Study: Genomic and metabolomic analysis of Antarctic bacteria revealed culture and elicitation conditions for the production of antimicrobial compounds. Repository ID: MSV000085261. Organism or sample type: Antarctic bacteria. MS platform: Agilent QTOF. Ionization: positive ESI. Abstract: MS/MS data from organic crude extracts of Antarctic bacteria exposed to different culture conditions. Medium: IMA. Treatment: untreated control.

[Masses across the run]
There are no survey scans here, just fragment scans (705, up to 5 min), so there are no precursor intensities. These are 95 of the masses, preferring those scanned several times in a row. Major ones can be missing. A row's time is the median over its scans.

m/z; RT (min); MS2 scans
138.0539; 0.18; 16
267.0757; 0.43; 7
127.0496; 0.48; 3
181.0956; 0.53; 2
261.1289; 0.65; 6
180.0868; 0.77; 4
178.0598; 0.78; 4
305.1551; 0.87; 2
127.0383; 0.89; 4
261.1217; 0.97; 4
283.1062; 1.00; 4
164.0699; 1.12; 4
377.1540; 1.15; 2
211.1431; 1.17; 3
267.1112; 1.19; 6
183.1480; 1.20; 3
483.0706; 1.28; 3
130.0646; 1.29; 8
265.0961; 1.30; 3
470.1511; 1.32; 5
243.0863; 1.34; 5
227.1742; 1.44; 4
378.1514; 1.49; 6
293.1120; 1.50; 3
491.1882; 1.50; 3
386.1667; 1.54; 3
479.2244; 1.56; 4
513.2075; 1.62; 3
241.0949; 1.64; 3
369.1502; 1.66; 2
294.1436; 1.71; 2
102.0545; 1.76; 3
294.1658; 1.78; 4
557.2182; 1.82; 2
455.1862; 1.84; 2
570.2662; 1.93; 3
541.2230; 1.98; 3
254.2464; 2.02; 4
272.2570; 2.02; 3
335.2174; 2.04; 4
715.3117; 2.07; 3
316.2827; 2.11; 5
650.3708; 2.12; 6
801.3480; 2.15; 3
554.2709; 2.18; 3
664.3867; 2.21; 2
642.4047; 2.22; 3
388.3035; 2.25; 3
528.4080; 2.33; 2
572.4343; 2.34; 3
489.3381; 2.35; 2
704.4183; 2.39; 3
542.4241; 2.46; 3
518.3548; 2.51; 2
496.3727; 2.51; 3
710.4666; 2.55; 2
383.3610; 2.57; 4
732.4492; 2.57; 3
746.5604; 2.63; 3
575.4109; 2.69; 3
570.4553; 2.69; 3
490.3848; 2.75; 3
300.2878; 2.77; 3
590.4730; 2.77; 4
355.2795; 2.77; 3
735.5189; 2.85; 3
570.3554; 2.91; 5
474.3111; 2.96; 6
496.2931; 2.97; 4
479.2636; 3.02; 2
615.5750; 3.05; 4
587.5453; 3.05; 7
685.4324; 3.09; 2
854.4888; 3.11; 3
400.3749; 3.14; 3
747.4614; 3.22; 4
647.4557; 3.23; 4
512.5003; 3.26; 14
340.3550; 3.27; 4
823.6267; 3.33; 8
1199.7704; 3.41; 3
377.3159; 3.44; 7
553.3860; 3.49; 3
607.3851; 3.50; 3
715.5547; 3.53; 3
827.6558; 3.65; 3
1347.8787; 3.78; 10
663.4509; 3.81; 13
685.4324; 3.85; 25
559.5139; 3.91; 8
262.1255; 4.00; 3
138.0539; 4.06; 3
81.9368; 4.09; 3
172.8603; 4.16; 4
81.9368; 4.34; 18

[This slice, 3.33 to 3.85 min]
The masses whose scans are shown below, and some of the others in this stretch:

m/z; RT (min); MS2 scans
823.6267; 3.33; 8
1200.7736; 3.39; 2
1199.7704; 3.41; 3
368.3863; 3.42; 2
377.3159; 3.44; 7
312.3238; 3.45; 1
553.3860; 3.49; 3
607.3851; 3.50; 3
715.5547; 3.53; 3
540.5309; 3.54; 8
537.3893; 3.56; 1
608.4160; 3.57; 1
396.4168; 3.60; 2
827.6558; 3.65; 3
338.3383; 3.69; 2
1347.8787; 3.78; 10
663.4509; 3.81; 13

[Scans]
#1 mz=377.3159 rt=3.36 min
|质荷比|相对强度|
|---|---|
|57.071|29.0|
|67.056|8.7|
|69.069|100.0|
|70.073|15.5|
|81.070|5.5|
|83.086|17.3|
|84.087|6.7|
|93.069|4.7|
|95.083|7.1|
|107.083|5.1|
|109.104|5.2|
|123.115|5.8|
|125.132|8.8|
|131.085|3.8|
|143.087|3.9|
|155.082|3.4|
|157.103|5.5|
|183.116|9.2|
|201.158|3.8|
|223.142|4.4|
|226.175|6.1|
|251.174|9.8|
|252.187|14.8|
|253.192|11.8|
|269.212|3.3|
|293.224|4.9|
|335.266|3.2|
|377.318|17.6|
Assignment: Ion C28H41+, likely [M+H-2H2O]+ of C28H44O2; structure open. Class: Steroids and steroid derivatives.
Fragment ions: 57.071 = C4H9+ | 67.056 = C5H7+ | 69.069 = C5H9+ | 81.070 = C6H9+ | 83.086 = C6H11+ | 93.069 = C7H9+ | 125.132 = C9H17+ | 183.116 = C14H15+ loss of C14H26 | 253.192 = C19H25+ loss of C9H16 | 293.224 = C22H29+ loss of C6H12 | 377.318 = precursor
Possible structures for C28H44O2 [M+H-2H2O]+ (probability): 5,6-Epoxyergosterol, CC(C)C(C)C=CC(C)C1CCC2C3=CC4OC45CC(O)CCC5(C)C3CCC21C, p=0.20 | CC(C)C(C)C=CC(C)C1CCC2C3=CCC4(O)CC(O)CCC4(C)C3=CCC21C (in silico), p=0.04 | CC(C)C(C)C=CC(C)C1CCC2C3=CC(O)C4=CC(O)CCC4(C)C3CCC21C (in silico), p=0.04 | none of these, p=0.72

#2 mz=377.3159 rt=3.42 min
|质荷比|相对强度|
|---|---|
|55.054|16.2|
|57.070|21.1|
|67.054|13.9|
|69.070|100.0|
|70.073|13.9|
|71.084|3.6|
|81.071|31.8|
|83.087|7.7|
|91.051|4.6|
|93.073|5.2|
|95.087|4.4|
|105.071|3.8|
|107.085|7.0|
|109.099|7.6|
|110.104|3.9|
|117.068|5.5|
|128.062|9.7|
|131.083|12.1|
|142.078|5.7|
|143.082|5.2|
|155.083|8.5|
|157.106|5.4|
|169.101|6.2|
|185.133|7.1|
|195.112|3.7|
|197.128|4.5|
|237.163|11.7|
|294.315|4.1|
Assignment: Composition C28H41+; not identified further. Class: Steroids and steroid derivatives. A better scan would help confirm this.
Fragment ions: 55.054 = C4H7+ | 57.070 = C4H9+ | 67.054 = C5H7+ | 69.070 = C5H9+ | 81.071 = C6H9+ | 83.087 = C6H11+ | 107.085 = C8H11+ | 109.099 = C8H13+ | 117.068 = C9H9+ | 169.101 = C13H13+ | 185.133 = C14H17+ loss of C14H24 | 237.163 = C18H21+ loss of C10H20

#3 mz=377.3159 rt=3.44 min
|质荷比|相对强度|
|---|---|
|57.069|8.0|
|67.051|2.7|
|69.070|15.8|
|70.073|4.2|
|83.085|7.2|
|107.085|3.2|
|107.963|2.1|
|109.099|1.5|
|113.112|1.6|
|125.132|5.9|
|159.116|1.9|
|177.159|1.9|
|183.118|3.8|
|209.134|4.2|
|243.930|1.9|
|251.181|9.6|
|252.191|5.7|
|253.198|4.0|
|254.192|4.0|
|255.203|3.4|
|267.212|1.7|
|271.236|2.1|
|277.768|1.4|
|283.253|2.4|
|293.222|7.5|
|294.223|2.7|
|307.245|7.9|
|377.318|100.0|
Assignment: Ion formula probably C28H41+. A better scan would help confirm this.

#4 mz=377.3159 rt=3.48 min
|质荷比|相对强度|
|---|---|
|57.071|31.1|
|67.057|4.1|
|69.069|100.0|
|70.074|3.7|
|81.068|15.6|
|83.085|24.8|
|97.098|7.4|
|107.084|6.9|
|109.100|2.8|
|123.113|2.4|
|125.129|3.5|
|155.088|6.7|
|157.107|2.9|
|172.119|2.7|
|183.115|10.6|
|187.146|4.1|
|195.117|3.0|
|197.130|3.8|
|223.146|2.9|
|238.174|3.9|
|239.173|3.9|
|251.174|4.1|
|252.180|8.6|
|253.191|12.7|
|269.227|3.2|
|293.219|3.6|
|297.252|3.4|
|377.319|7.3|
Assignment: Composition C28H41+; not identified further. Class: Steroids and steroid derivatives. A better scan would help confirm this.
Fragment ions: 69.069 = C5H9+ | 81.068 = C6H9+ | 83.085 = C6H11+ | 107.084 = C8H11+ | 183.115 = C14H15+ loss of C14H26 | 187.146 = C14H19+ loss of C14H22 | 377.319 = precursor

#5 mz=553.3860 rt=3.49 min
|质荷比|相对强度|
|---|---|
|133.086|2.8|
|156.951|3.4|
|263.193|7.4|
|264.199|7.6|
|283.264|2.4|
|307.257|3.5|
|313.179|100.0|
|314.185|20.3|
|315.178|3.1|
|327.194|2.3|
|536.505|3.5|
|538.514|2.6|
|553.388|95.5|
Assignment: Ion formula probably C30H58NaO5S+.
Possible structures for C30H58O5S [M+Na]+ (probability): Didodecyl 3,3'-sulphinylbispropionate, CCCCCCCCCCCCOC(=O)CC[S+]([O-])CCC(=O)OCCCCCCCCCCCC, p=0.37 | none of these, p=0.63

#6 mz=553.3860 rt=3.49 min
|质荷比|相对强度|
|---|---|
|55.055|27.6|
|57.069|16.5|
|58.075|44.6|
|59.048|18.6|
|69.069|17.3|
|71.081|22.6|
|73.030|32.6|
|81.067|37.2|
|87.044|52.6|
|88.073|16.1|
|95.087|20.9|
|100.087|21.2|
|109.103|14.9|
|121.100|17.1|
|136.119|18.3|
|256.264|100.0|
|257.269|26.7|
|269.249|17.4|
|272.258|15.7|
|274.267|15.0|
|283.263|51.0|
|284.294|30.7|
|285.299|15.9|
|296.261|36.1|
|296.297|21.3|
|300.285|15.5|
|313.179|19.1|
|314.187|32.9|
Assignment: Small ions: 87.044 C4H7O2+, 73.030 C3H5O2+, 69.069 C5H9+, 59.048 C3H7O+, 57.069 C4H9+, 55.055 C4H7+.

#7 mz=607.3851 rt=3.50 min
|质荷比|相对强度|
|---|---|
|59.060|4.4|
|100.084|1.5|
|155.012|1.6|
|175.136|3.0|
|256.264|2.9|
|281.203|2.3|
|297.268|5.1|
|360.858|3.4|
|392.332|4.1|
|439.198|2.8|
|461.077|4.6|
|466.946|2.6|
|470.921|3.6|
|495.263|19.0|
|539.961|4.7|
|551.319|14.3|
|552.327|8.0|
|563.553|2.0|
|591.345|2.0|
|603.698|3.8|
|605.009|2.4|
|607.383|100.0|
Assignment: Ion formula probably C38H56O4P+. A better scan would help confirm this.

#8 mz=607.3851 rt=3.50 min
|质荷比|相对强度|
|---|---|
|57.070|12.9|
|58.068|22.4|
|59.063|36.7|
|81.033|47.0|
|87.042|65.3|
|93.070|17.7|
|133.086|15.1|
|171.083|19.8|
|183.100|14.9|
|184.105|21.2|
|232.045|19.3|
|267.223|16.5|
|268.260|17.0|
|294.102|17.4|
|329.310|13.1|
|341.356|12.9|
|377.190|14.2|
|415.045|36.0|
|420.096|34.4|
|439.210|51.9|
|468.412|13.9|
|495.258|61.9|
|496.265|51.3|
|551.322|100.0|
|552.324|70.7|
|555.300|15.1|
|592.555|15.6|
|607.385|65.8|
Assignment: Ion formula probably C38H56O4P+. A better scan would help confirm this. Some main peaks are unassigned, so the spectrum may be mixed.

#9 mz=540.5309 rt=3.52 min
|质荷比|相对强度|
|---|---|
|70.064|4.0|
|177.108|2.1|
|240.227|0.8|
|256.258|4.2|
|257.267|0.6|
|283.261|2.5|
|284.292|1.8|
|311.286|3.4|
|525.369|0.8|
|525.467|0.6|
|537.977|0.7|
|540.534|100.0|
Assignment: Composition C34H70NO3+; not identified further. A better scan would help confirm this.

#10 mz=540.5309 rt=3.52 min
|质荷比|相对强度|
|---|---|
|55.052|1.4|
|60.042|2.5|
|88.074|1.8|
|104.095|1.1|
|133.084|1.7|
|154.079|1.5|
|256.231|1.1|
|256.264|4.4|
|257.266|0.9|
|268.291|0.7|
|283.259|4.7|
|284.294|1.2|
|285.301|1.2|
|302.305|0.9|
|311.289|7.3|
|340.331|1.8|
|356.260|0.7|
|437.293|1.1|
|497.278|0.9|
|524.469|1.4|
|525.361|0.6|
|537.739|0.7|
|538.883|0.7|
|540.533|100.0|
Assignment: Composition C34H70NO3+; not identified further. A better scan would help confirm this.

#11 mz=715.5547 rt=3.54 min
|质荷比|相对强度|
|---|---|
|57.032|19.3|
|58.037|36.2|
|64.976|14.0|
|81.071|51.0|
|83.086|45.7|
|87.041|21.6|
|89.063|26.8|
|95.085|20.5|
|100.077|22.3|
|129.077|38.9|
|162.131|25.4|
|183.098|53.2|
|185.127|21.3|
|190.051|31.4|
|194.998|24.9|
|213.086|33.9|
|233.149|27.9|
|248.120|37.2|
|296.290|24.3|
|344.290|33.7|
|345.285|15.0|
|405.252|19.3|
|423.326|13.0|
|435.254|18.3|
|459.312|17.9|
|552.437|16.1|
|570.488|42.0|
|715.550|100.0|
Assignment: Small ions: 95.085 C7H11+, 83.086 C6H11+, 57.032 C3H5O+.

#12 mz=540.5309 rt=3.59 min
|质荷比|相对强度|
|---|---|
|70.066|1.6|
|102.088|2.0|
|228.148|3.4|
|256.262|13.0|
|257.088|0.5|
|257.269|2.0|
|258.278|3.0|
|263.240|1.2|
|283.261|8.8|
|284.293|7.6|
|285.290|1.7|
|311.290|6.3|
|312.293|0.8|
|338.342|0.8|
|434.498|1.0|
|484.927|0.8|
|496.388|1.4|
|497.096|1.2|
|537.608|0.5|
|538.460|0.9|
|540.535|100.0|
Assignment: Composition C34H70NO3+; not identified further. A better scan would help confirm this.
Fragment ions: 70.066 = C4H8N+ | 256.262 = C16H34NO+ | 258.278 = C16H36NO+ | 283.261 = C18H35O2+ | 284.293 = C18H38NO+ | 338.342 = C22H44NO+ | 540.535 = precursor

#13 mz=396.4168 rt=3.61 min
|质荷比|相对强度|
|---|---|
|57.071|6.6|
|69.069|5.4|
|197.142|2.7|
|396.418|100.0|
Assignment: Composition C26H54NO+; not identified further. Class: Fatty Acyls. A better scan would help confirm this.
Fragment ions: 57.071 = C4H9+ | 69.069 = C5H9+ | 396.418 = precursor

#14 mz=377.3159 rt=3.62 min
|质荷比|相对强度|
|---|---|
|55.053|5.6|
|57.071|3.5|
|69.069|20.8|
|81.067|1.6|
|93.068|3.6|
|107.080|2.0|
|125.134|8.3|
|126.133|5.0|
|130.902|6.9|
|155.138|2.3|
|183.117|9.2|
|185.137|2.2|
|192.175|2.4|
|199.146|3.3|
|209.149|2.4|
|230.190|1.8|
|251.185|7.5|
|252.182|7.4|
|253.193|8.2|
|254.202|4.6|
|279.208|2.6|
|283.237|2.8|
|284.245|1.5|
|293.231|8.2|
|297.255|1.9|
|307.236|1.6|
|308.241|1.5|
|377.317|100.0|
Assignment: Composition C28H41+; not identified further. Class: Steroids and steroid derivatives. A better scan would help confirm this.
Fragment ions: 55.053 = C4H7+ | 57.071 = C4H9+ | 69.069 = C5H9+ | 93.068 = C7H9+ | 183.117 = C14H15+ loss of C14H26 | 199.146 = C15H19+ loss of C13H22 | 253.193 = C19H25+ loss of C9H16 | 279.208 = C21H27+ loss of C7H14 | 297.255 = C22H33+ loss of C6H8 | 377.317 = precursor

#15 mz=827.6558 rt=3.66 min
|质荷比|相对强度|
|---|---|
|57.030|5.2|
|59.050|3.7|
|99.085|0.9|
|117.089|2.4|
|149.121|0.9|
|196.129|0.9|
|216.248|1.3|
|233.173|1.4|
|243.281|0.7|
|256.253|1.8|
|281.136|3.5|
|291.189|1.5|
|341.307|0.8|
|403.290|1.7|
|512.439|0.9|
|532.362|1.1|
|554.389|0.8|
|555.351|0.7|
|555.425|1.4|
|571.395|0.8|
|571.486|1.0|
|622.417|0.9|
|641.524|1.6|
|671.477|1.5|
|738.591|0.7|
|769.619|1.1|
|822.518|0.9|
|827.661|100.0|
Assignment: Small ions: 59.050 C3H7O+.

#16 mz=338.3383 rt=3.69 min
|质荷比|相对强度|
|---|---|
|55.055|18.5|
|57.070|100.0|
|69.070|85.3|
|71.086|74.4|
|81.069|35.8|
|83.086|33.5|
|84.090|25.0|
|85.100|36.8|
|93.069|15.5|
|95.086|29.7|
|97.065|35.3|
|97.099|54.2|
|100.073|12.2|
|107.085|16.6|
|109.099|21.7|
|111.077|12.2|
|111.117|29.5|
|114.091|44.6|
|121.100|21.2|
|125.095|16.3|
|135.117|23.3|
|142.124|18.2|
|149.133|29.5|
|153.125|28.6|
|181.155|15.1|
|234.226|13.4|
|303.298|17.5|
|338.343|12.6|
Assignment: [M+H]+ of FA 22:1 amide, C22H43NO.
Fragment ions: 55.055 = C4H7+ | 57.070 = C4H9+ | 69.070 = C5H9+ | 71.086 = C5H11+ | 81.069 = C6H9+ | 83.086 = C6H11+ | 85.100 = C6H13+ | 93.069 = C7H9+ | 95.086 = C7H11+ | 97.065 = C6H9O+ | 107.085 = C8H11+ | 111.117 = C8H15+ | 114.091 = C6H12NO+ | 121.100 = C9H13+ | 125.095 = C8H13O+ | 135.117 = C10H15+ | 142.124 = C8H16NO+ loss of C14H28 | 149.133 = C11H17+ | 338.343 = precursor

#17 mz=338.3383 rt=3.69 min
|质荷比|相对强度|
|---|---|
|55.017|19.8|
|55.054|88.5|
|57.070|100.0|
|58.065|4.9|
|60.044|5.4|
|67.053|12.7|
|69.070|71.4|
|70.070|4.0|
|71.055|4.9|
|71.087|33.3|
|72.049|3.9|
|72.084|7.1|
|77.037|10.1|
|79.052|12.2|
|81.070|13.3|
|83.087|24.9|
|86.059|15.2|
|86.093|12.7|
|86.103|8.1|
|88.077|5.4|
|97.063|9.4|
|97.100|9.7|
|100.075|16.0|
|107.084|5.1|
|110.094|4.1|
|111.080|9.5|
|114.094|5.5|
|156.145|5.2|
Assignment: Ion C22H44NO+, likely [M+H]+ of C22H43NO; structure open.
Fragment ions: 55.017 = C3H3O+ | 55.054 = C4H7+ | 57.070 = C4H9+ | 58.065 = C3H8N+ | 60.044 = C2H6NO+ | 67.053 = C5H7+ | 69.070 = C5H9+ | 71.087 = C5H11+ | 77.037 = C6H5+ | 79.052 = C6H7+ | 81.070 = C6H9+ | 83.087 = C6H11+ | 86.059 = C4H8NO+ | 88.077 = C4H10NO+ | 97.063 = C6H9O+ | 97.100 = C7H13+ | 100.075 = C5H10NO+ | 107.084 = C8H11+ | 111.080 = C7H11O+

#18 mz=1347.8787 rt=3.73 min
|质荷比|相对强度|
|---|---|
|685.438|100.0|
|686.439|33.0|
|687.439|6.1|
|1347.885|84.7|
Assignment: Composition C84H126NaO8P2+; not identified further. This ion alone may not settle the call. Some main peaks are unassigned, so the spectrum may be mixed.

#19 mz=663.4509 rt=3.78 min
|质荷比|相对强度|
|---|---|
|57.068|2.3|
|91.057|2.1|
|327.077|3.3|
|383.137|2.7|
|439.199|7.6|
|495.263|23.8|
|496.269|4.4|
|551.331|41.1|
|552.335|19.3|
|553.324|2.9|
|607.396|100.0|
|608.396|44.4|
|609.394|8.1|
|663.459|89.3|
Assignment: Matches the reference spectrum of Tris(2,4-di-tert-butylphenyl)phosphate. Formula C42H63O4P, ion [M+H]+, structure CC(C)(C)c1ccc(OP(=O)(Oc2ccc(C(C)(C)C)cc2C(C)(C)C)Oc2ccc(C(C)(C)C)cc2C(C)(C)C)c(C(C)(C)C)c1. (Organic acids and derivatives > Organic phosphoric acids and derivatives).
Fragment ions: 383.137 = C22H24O4P+ | 495.263 = C30H40O4P+ loss of C12H24 | 551.331 = C34H48O4P+ loss of C8H16 | 663.459 = precursor

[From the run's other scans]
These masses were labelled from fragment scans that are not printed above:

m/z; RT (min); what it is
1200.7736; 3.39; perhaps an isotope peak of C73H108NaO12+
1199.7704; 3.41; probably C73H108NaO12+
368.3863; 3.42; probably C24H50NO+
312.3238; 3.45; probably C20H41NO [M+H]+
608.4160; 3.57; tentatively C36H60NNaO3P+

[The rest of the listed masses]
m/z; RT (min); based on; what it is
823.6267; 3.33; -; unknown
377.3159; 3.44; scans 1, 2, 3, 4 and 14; probably C28H44O2 [M+H-2H2O]+
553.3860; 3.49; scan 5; tentatively C30H58NaO5S+
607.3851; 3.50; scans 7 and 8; tentatively C38H56O4P+
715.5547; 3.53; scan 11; unknown
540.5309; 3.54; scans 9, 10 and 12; probably C34H70NO3+
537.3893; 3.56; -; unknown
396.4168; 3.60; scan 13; probably C26H54NO+
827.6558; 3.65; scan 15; unknown
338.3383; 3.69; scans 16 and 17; FA 22:1 amide, C22H43NO [M+H]+, usually a lab contaminant
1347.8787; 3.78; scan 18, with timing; probably [2M+Na]+ of the molecule that gives 663.4509 (putatively Tris(2,4-di-tert-butylphenyl)phosphate), usually a lab contaminant
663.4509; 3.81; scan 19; putatively Tris(2,4-di-tert-butylphenyl)phosphate, C42H63O4P [M+H]+, usually a lab contaminant

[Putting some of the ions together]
- At 3.81 min, 2 masses probably come from one molecule, putatively Tris(2,4-di-tert-butylphenyl)phosphate (C42H63O4P), usually a lab contaminant: 663.4509 [M+H]+ and 1347.8787 [2M+Na]+.